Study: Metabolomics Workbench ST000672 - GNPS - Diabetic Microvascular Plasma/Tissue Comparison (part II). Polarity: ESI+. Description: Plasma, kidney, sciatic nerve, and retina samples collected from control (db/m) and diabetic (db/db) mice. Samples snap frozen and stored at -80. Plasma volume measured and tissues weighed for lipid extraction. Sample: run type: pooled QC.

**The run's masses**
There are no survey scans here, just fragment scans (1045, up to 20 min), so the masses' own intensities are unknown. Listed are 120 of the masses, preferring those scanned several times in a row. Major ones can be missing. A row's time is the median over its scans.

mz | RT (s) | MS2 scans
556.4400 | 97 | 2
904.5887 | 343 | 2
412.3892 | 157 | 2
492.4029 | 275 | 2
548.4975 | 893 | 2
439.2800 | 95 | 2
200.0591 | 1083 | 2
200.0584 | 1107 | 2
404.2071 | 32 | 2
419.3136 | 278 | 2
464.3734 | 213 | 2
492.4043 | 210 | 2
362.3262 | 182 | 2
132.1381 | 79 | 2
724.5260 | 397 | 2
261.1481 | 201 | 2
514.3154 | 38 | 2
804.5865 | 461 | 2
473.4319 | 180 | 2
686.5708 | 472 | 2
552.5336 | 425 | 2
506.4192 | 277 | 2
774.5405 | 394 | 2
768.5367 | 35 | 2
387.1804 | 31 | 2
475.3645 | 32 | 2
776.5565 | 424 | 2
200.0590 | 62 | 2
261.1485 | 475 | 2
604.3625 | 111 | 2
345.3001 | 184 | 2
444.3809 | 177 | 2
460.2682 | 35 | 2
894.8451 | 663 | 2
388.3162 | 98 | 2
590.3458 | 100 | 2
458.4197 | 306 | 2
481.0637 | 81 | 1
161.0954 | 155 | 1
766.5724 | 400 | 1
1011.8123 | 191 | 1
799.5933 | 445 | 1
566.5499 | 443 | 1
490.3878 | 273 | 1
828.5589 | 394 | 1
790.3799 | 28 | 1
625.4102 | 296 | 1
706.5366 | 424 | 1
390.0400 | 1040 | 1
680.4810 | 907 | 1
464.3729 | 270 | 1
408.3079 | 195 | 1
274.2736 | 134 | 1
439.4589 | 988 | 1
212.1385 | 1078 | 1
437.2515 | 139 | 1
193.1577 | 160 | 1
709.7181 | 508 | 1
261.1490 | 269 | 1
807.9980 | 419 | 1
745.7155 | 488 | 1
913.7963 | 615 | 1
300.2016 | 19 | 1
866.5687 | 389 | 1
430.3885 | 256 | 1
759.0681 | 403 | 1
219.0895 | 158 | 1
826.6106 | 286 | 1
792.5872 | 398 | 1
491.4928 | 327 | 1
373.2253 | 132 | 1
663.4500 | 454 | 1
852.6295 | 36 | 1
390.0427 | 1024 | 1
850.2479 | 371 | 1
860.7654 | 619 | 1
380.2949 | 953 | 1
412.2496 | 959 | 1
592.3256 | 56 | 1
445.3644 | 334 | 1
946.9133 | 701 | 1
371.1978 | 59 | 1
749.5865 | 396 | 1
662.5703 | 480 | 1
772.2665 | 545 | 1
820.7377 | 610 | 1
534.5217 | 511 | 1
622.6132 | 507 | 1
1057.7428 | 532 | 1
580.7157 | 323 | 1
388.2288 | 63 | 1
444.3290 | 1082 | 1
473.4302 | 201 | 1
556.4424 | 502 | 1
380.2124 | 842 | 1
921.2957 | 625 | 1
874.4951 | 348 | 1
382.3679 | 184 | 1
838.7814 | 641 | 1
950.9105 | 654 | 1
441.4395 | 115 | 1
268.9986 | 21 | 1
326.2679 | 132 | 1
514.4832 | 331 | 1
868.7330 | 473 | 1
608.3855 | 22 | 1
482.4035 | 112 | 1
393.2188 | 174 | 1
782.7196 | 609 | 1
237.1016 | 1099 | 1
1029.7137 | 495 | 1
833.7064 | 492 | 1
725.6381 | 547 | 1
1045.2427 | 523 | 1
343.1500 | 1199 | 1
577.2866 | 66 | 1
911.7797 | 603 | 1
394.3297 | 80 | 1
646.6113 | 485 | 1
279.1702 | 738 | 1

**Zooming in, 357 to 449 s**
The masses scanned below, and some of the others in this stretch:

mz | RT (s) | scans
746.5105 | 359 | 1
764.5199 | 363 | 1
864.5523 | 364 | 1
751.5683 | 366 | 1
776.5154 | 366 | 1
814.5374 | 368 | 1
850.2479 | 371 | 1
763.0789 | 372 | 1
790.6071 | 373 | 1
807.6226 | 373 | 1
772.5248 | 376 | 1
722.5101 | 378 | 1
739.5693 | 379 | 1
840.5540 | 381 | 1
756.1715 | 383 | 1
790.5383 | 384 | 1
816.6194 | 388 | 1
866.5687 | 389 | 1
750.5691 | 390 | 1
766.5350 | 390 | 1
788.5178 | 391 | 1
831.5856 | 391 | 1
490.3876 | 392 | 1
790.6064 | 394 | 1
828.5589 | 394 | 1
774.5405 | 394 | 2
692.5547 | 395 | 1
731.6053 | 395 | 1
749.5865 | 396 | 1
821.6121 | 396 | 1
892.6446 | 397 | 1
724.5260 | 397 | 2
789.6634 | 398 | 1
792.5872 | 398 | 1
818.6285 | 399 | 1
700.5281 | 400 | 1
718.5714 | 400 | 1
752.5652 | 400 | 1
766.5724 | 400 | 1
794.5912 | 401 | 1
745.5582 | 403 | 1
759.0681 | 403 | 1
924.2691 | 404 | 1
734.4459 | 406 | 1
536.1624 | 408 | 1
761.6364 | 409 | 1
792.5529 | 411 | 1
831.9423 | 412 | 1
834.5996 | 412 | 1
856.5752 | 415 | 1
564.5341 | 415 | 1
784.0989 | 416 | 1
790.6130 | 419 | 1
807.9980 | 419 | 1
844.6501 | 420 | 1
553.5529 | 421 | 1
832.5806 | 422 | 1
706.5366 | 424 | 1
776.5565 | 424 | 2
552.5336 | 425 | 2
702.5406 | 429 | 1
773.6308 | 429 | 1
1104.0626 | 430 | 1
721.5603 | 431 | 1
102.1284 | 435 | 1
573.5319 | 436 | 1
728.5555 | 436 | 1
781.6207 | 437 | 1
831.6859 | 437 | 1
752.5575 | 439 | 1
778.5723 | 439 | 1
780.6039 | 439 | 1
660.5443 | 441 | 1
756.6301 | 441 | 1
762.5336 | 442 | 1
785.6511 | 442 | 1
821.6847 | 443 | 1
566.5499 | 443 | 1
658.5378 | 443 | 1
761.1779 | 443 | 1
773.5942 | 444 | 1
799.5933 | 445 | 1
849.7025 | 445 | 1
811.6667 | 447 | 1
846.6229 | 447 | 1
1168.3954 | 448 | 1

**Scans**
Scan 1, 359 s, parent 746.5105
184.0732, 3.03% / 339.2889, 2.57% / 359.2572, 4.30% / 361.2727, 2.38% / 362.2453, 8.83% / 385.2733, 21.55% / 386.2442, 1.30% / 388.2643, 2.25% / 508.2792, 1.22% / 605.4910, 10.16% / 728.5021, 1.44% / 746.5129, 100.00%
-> Composition C43H73NO7P+; not identified further. Confidence 0.97. Class: Glycerophospholipids.
Peaks: 184.0732 = C5H15NO4P+; 339.2889 = C21H39O3+; 359.2572 = C23H35O3+; 361.2727 = C23H37O3+; 386.2442 = C20H37NO4P+; 508.2792 = C27H43NO6P+; 728.5021 = C43H71NO6P+ loss of H2O; 746.5129 = C43H73NO7P+ (precursor)

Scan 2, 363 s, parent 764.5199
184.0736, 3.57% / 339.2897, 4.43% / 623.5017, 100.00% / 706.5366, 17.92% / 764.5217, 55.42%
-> Composition C43H75NO8P+; not identified further.

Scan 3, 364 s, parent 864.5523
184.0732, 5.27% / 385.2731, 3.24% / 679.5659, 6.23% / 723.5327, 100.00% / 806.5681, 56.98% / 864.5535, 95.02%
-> Tentative composition C51H79NO8P+.

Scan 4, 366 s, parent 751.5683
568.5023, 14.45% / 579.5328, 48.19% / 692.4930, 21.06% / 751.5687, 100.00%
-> Tentative composition C41H81N2NaO6P+.

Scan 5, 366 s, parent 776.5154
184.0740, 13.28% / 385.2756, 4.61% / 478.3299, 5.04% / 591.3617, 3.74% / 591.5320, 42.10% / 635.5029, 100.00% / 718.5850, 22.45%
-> Composition C44H75NO8P+; not identified further. Confidence 0.97. Class: Glycerophospholipids.
Peaks: 184.0740 = C5H15NO4P+; 385.2756 = C25H37O3+; 591.5320 = C38H71O4+; 635.5029 = C42H67O4+

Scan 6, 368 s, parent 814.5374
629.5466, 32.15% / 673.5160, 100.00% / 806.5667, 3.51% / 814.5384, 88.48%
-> Tentative composition C47H77NO8P+.

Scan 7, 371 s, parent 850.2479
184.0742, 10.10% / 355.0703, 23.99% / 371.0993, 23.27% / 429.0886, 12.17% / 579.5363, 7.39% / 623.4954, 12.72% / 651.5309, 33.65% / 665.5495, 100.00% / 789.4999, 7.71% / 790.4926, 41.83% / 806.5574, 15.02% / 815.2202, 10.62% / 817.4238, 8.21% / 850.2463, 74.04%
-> Likely siloxane background ion. This scan alone may not settle the call. Confidence 0.93.

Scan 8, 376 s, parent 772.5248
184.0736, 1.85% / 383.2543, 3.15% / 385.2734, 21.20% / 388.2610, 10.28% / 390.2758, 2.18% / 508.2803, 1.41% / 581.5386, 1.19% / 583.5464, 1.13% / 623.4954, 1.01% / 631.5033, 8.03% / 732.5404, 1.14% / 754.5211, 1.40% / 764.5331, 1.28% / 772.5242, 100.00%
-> Composition C45H75NO7P+; not identified further. Confidence 1.00. Class: Glycerophospholipids.
Peaks: 184.0736 = C5H15NO4P+; 383.2543 = C18H40O6P+; 390.2758 = C20H41NO4P+; 508.2803 = C27H43NO6P+; 583.5464 = C40H71O2+; 754.5211 = C45H73NO6P+ loss of H2O; 772.5242 = C45H75NO7P+ (precursor)

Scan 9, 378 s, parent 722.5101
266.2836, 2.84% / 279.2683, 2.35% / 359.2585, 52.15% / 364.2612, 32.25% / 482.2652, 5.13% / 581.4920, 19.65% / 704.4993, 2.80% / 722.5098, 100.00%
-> Ion C41H73NO7P+, likely [M+H]+ of C41H72NO7P; structure open. Confidence 0.99. Class: Glycerophospholipids.
Peaks: 266.2836 = C18H36N+; 279.2683 = C19H35O+; 359.2585 = C23H35O3+; 482.2652 = C25H41NO6P+; 704.4993 = C41H71NO6P+ loss of H2O; 722.5098 = C41H73NO7P+ (precursor)

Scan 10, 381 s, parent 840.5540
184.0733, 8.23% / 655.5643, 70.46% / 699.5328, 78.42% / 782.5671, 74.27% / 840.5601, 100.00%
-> Formula only (level 4): ion C49H79NO8P+; adduct uncertain.
Peaks: 184.0733 = C5H15NO4P+; 655.5643 = C43H75O4+; 840.5601 = C49H79NO8P+ (precursor)

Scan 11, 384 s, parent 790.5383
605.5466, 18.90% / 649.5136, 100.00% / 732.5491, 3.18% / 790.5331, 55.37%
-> Fragments are those of a phosphatidylethanolamine. Mass fits PE 40:7, C45H76NO8P, as [M+H]+.

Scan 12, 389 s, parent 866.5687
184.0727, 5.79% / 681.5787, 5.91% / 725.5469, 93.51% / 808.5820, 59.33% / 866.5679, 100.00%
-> Composition C51H81NO8P+; not identified further.

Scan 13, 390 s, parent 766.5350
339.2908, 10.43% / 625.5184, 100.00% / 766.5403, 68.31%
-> Composition C43H77NO8P+; not identified further. Confidence 1.00. Class: Glycerophospholipids.
Peaks: 339.2908 = C21H39O3+; 625.5184 = C41H69O4+; 766.5403 = C43H77NO8P+ (precursor)

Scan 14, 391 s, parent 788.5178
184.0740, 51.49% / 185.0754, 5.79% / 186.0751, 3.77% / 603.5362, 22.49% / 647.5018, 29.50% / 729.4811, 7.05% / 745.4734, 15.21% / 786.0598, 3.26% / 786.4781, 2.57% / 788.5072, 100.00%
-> Tentative composition C43H76NNaO8P+. Confidence 0.66.
Peaks: 745.4734 = C41H71NaO8P+ loss of C2H5N

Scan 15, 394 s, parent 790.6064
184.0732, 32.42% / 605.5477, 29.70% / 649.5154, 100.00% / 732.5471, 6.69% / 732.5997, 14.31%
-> Tentative composition C45H86NNaO6P+. This ion alone may not settle the call. Confidence 0.63.
Peaks: 732.5997 = C43H84NNaO4P+ loss of C2H2O2

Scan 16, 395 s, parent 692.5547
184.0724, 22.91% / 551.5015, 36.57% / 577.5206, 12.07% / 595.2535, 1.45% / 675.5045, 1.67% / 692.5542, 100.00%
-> [M+H]+ of PC O-30:0, C38H78NO7P (rule-based lipid annotation).
Peaks: 184.0724 = C5H15NO4P+; 551.5015 = C35H67O4+; 577.5206 = C37H69O4+; 692.5542 = C38H79NO7P+ (precursor)

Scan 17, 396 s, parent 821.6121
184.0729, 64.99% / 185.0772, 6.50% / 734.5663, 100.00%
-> Tentative composition C47H86N2O7P+.

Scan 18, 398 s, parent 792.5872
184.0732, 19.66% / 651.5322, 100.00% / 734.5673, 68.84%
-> Ion C46H83NO7P+, likely [M+H]+ of C46H82NO7P; structure open. This scan alone may not settle the call. Confidence 0.71.
Peaks: 184.0732 = C5H15NO4P+

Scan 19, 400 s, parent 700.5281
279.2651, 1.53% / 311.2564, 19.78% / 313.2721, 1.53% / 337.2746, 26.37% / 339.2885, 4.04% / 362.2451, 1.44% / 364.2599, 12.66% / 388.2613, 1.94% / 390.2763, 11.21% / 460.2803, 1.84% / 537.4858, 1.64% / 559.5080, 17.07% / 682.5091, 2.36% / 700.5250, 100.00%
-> Tentatively the lipid PE O-34:3 (C39H74NO7P, [M+H]+). Confidence 0.54.
Peaks: 311.2564 = C19H35O3+; 313.2721 = C19H37O3+; 337.2746 = C21H37O3+; 339.2885 = C21H39O3+; 362.2451 = C18H37NO4P+; 364.2599 = C18H39NO4P+; 388.2613 = C20H39NO4P+; 390.2763 = C20H41NO4P+; 460.2803 = C23H43NO6P+; 537.4858 = C34H65O4+; 559.5080 = C37H67O3+; 700.5250 = C39H75NO7P+ (precursor)

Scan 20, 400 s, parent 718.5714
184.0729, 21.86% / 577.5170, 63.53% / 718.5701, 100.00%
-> Tentatively the lipid PC O-32:1 (C40H80NO7P, [M+H]+). Confidence 0.61.
Peaks: 184.0729 = C5H15NO4P+; 577.5170 = C37H69O4+; 718.5701 = C40H81NO7P+ (precursor)

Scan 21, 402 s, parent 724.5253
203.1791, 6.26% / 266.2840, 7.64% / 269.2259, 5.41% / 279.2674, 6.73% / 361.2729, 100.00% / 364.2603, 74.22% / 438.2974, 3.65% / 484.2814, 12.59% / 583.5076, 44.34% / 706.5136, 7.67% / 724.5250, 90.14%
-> Tentatively the lipid PE O-36:5 (C41H74NO7P, [M+H]+). Confidence 0.59.
Peaks: 203.1791 = C15H23+; 266.2840 = C18H36N+; 269.2259 = C20H29+; 279.2674 = C19H35O+; 361.2729 = C23H37O3+; 364.2603 = C18H39NO4P+; 484.2814 = C25H43NO6P+; 583.5076 = C39H67O3+; 706.5136 = C41H73NO6P+ loss of H2O; 724.5250 = C41H75NO7P+ (precursor)

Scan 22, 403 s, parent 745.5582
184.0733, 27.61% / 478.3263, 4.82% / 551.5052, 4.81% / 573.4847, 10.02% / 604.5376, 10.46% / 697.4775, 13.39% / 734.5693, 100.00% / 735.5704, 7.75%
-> Tentative composition C43H78NaO8+. This ion alone may not settle the call.

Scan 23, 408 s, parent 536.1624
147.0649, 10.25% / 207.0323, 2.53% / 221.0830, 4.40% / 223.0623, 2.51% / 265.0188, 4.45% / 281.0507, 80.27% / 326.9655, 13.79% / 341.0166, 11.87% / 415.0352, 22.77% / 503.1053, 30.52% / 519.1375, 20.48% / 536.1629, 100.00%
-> Likely siloxane background ion. Confidence 0.95.

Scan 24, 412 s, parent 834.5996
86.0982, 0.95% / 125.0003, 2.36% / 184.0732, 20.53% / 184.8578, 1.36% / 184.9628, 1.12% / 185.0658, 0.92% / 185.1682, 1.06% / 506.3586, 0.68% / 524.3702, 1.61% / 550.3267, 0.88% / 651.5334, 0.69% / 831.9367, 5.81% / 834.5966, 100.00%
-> Level 3: PC 40:6 | C48H84NO8P | [M+H]+.
Peaks: 125.0003 = C2H6O4P+; 184.0732 = C5H15NO4P+; 550.3267 = C30H49NO6P+; 834.5966 = C48H85NO8P+ (precursor)

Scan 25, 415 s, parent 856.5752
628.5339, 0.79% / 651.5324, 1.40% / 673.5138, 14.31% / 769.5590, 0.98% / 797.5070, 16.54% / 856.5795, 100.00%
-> Appears at about the same time as scan 24, and the two masses fit one molecule, C48H84NO8P, as [M+H]+ there and [M+Na]+ here. That would make the ion C48H84NNaO8P+.
Peaks: 797.5070 = C45H75NaO8P+ loss of C3H9N; 856.5795 = C48H84NNaO8P+ (precursor)

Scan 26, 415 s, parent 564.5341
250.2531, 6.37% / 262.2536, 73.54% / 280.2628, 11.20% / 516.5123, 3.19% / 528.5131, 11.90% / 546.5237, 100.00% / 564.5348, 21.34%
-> Tentatively the lipid Cer 36:2;O2 (C36H69NO3, [M+H]+). Confidence 0.58.
Peaks: 250.2531 = C17H32N+; 262.2536 = C18H32N+; 280.2628 = C18H34NO+; 528.5131 = C36H66NO+ loss of 2 H2O; 546.5237 = C36H68NO2+ loss of H2O; 564.5348 = C36H70NO3+ (precursor)

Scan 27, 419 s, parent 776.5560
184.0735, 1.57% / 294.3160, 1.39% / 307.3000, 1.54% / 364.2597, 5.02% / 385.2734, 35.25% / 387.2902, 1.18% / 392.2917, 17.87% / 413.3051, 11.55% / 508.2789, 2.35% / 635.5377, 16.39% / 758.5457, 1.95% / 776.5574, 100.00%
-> Tentatively the lipid PE O-40:7 (C45H78NO7P, [M+H]+). Confidence 0.51.
Peaks: 184.0735 = C5H15NO4P+; 307.3000 = C21H39O+; 364.2597 = C18H39NO4P+; 392.2917 = C20H43NO4P+; 508.2789 = C27H43NO6P+; 758.5457 = C45H77NO6P+ loss of H2O; 776.5574 = C45H79NO7P+ (precursor)

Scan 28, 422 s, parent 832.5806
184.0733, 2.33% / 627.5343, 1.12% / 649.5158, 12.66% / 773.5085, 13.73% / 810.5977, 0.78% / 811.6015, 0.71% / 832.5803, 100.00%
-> Ion C46H84NNaO8P+, likely [M+Na]+ of C46H84NO8P; structure open. Confidence 0.80. Class: Glycerophospholipids.
Peaks: 773.5085 = C43H75NaO8P+ loss of C3H9N; 832.5803 = C46H84NNaO8P+ (precursor)

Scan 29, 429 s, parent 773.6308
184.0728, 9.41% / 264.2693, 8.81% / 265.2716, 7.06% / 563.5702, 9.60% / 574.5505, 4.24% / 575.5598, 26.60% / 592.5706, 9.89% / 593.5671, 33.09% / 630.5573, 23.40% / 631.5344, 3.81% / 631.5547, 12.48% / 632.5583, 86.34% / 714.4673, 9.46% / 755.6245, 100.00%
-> Tentative composition C44H86NO9+. The selected precursor is its M+1 isotope peak. Confidence 0.52.

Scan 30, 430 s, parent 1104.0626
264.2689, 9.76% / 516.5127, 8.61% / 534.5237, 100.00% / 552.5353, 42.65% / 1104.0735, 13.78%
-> Tentative composition C70H139N2O6+. Much of the strong signal is not assigned to this ion.

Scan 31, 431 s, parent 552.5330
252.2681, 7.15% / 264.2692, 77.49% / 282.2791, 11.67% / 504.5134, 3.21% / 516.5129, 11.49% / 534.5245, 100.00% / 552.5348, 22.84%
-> ceramide; Cer 18:1;O2/17:0; C35H69NO3; [M+H]+.
Peaks: 252.2681 = C17H34N+; 264.2692 = C18H34N+; 282.2791 = C18H36NO+; 516.5129 = C35H66NO+ loss of 2 H2O; 534.5245 = C35H68NO2+ loss of H2O; 552.5348 = C35H70NO3+ (precursor)

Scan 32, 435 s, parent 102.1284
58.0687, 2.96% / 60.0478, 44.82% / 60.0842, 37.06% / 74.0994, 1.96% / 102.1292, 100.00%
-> Tentative composition C6H16N+.

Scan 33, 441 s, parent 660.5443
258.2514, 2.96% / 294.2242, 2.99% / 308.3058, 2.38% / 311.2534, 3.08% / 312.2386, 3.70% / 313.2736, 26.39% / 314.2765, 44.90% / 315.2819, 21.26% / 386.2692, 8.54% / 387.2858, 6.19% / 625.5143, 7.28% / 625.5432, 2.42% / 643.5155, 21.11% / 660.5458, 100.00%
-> Tentative composition C41H72NO5+. The selected precursor is its M+2 isotope peak.

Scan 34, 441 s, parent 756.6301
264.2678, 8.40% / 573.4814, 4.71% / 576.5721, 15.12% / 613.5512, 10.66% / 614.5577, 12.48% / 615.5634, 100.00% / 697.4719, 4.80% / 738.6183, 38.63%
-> Composition C44H86NO8+; not identified further. This scan alone may not settle the call.

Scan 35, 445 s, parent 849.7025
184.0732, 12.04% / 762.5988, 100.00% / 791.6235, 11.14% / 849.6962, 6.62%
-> Composition C47H98N2O8P+; not identified further. Confidence 0.96.
Peaks: 184.0732 = C5H15NO4P+; 762.5988 = C42H85NO8P+ loss of C5H13N; 791.6235 = C43H88N2O8P+ loss of C4H10; 849.6962 = C47H98N2O8P+ (precursor)

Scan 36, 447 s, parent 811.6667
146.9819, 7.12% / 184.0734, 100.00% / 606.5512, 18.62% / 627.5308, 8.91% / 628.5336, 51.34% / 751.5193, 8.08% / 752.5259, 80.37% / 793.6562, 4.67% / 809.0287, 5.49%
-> Ion C47H92N2O6P+, likely [M+H]+ of C47H91N2O6P; structure open. Confidence 0.98. Class: Sphingolipids.
Peaks: 184.0734 = C5H15NO4P+; 793.6562 = C47H90N2O5P+ loss of H2O

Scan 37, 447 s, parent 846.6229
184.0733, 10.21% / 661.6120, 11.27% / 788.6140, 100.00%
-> Probably PS 40:1, C46H88NO10P, as [M+H]+. Confidence 0.82.
Peaks: 184.0733 = C5H15NO4P+; 661.6120 = C43H81O4+; 788.6140 = C44H87NO8P+ loss of C2H2O2

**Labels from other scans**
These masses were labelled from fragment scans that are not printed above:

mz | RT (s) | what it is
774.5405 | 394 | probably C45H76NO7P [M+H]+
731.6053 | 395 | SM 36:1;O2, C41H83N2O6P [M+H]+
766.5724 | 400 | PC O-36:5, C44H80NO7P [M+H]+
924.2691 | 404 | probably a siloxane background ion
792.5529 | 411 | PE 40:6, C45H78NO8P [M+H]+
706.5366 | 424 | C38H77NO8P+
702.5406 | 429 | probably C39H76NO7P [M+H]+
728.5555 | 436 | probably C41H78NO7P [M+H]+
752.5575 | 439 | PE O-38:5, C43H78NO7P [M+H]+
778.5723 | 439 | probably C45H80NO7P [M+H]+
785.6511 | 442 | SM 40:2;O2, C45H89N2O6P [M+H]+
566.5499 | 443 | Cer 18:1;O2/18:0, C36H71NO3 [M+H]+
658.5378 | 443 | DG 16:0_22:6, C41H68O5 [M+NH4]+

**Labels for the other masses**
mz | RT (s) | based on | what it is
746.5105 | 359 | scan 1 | C43H73NO7P+
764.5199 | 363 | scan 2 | probably C43H75NO8P+
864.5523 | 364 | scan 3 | tentatively C51H79NO8P+
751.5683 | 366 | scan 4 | tentatively C41H81N2NaO6P+
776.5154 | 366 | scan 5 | C44H75NO8P+
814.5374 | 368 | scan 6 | tentatively C47H77NO8P+
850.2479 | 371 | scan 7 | probably a siloxane background ion
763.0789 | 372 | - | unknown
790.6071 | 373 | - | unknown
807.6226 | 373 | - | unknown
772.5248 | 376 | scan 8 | C45H75NO7P+
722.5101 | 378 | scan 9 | probably C41H72NO7P [M+H]+
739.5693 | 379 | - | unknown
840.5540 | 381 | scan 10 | C49H79NO8P+
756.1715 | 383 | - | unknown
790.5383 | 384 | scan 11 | PE 40:7, C45H76NO8P [M+H]+
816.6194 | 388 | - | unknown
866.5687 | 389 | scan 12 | probably C51H81NO8P+
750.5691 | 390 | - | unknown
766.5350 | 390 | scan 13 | C43H77NO8P+
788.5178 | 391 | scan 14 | tentatively C43H76NNaO8P+
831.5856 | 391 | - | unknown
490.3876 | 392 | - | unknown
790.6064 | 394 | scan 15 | tentatively C45H86NNaO6P+
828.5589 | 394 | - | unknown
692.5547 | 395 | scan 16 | PC O-30:0, C38H78NO7P [M+H]+
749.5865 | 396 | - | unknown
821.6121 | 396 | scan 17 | tentatively C47H86N2O7P+
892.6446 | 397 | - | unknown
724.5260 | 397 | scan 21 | tentatively PE O-36:5, C41H74NO7P [M+H]+
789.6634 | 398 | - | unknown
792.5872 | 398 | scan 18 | probably C46H82NO7P [M+H]+
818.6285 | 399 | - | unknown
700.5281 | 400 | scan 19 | tentatively PE O-34:3, C39H74NO7P [M+H]+
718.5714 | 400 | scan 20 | tentatively PC O-32:1, C40H80NO7P [M+H]+
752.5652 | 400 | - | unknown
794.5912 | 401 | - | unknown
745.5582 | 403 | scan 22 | tentatively C43H78NaO8+
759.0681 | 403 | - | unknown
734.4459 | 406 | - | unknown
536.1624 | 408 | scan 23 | probably a siloxane background ion
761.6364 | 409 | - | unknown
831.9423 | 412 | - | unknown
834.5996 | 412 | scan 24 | PC 40:6, C48H84NO8P [M+H]+
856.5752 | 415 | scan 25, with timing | probably [M+Na]+ of the molecule that gives 834.5996 (PC 40:6)
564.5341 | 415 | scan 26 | tentatively Cer 36:2;O2, C36H69NO3 [M+H]+
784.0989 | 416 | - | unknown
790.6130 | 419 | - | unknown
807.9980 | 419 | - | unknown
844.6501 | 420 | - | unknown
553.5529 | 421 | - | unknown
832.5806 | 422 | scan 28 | probably C46H84NO8P [M+Na]+
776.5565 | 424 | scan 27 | tentatively PE O-40:7, C45H78NO7P [M+H]+
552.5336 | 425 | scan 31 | Cer 18:1;O2/17:0, C35H69NO3 [M+H]+
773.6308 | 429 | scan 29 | perhaps an isotope peak of C44H86NO9+
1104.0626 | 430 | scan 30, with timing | probably [2M+H]+ of the molecule that gives 552.5336 (Cer 18:1;O2/17:0)
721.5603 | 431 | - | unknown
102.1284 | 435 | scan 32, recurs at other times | tentatively C6H16N+ (perhaps background, or a peak's tail)
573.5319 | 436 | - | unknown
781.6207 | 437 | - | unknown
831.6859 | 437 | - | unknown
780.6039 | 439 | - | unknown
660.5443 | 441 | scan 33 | perhaps an isotope peak of C41H72NO5+
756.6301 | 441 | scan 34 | probably C44H86NO8+
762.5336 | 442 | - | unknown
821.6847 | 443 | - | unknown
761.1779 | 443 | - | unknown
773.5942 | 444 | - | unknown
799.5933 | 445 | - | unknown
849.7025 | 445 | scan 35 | C47H98N2O8P+
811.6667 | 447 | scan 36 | probably C47H91N2O6P [M+H]+
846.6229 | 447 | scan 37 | likely PS 40:1, C46H88NO10P [M+H]+
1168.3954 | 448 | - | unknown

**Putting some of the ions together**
- At 412 s, 2 masses probably come from one molecule, PC 40:6 (C48H84NO8P): 834.5996 [M+H]+ and 856.5752 [M+Na]+.
- At 425 s, 2 masses probably come from one molecule, Cer 18:1;O2/17:0 (C35H69NO3): 552.5336 [M+H]+ and 1104.0626 [2M+H]+.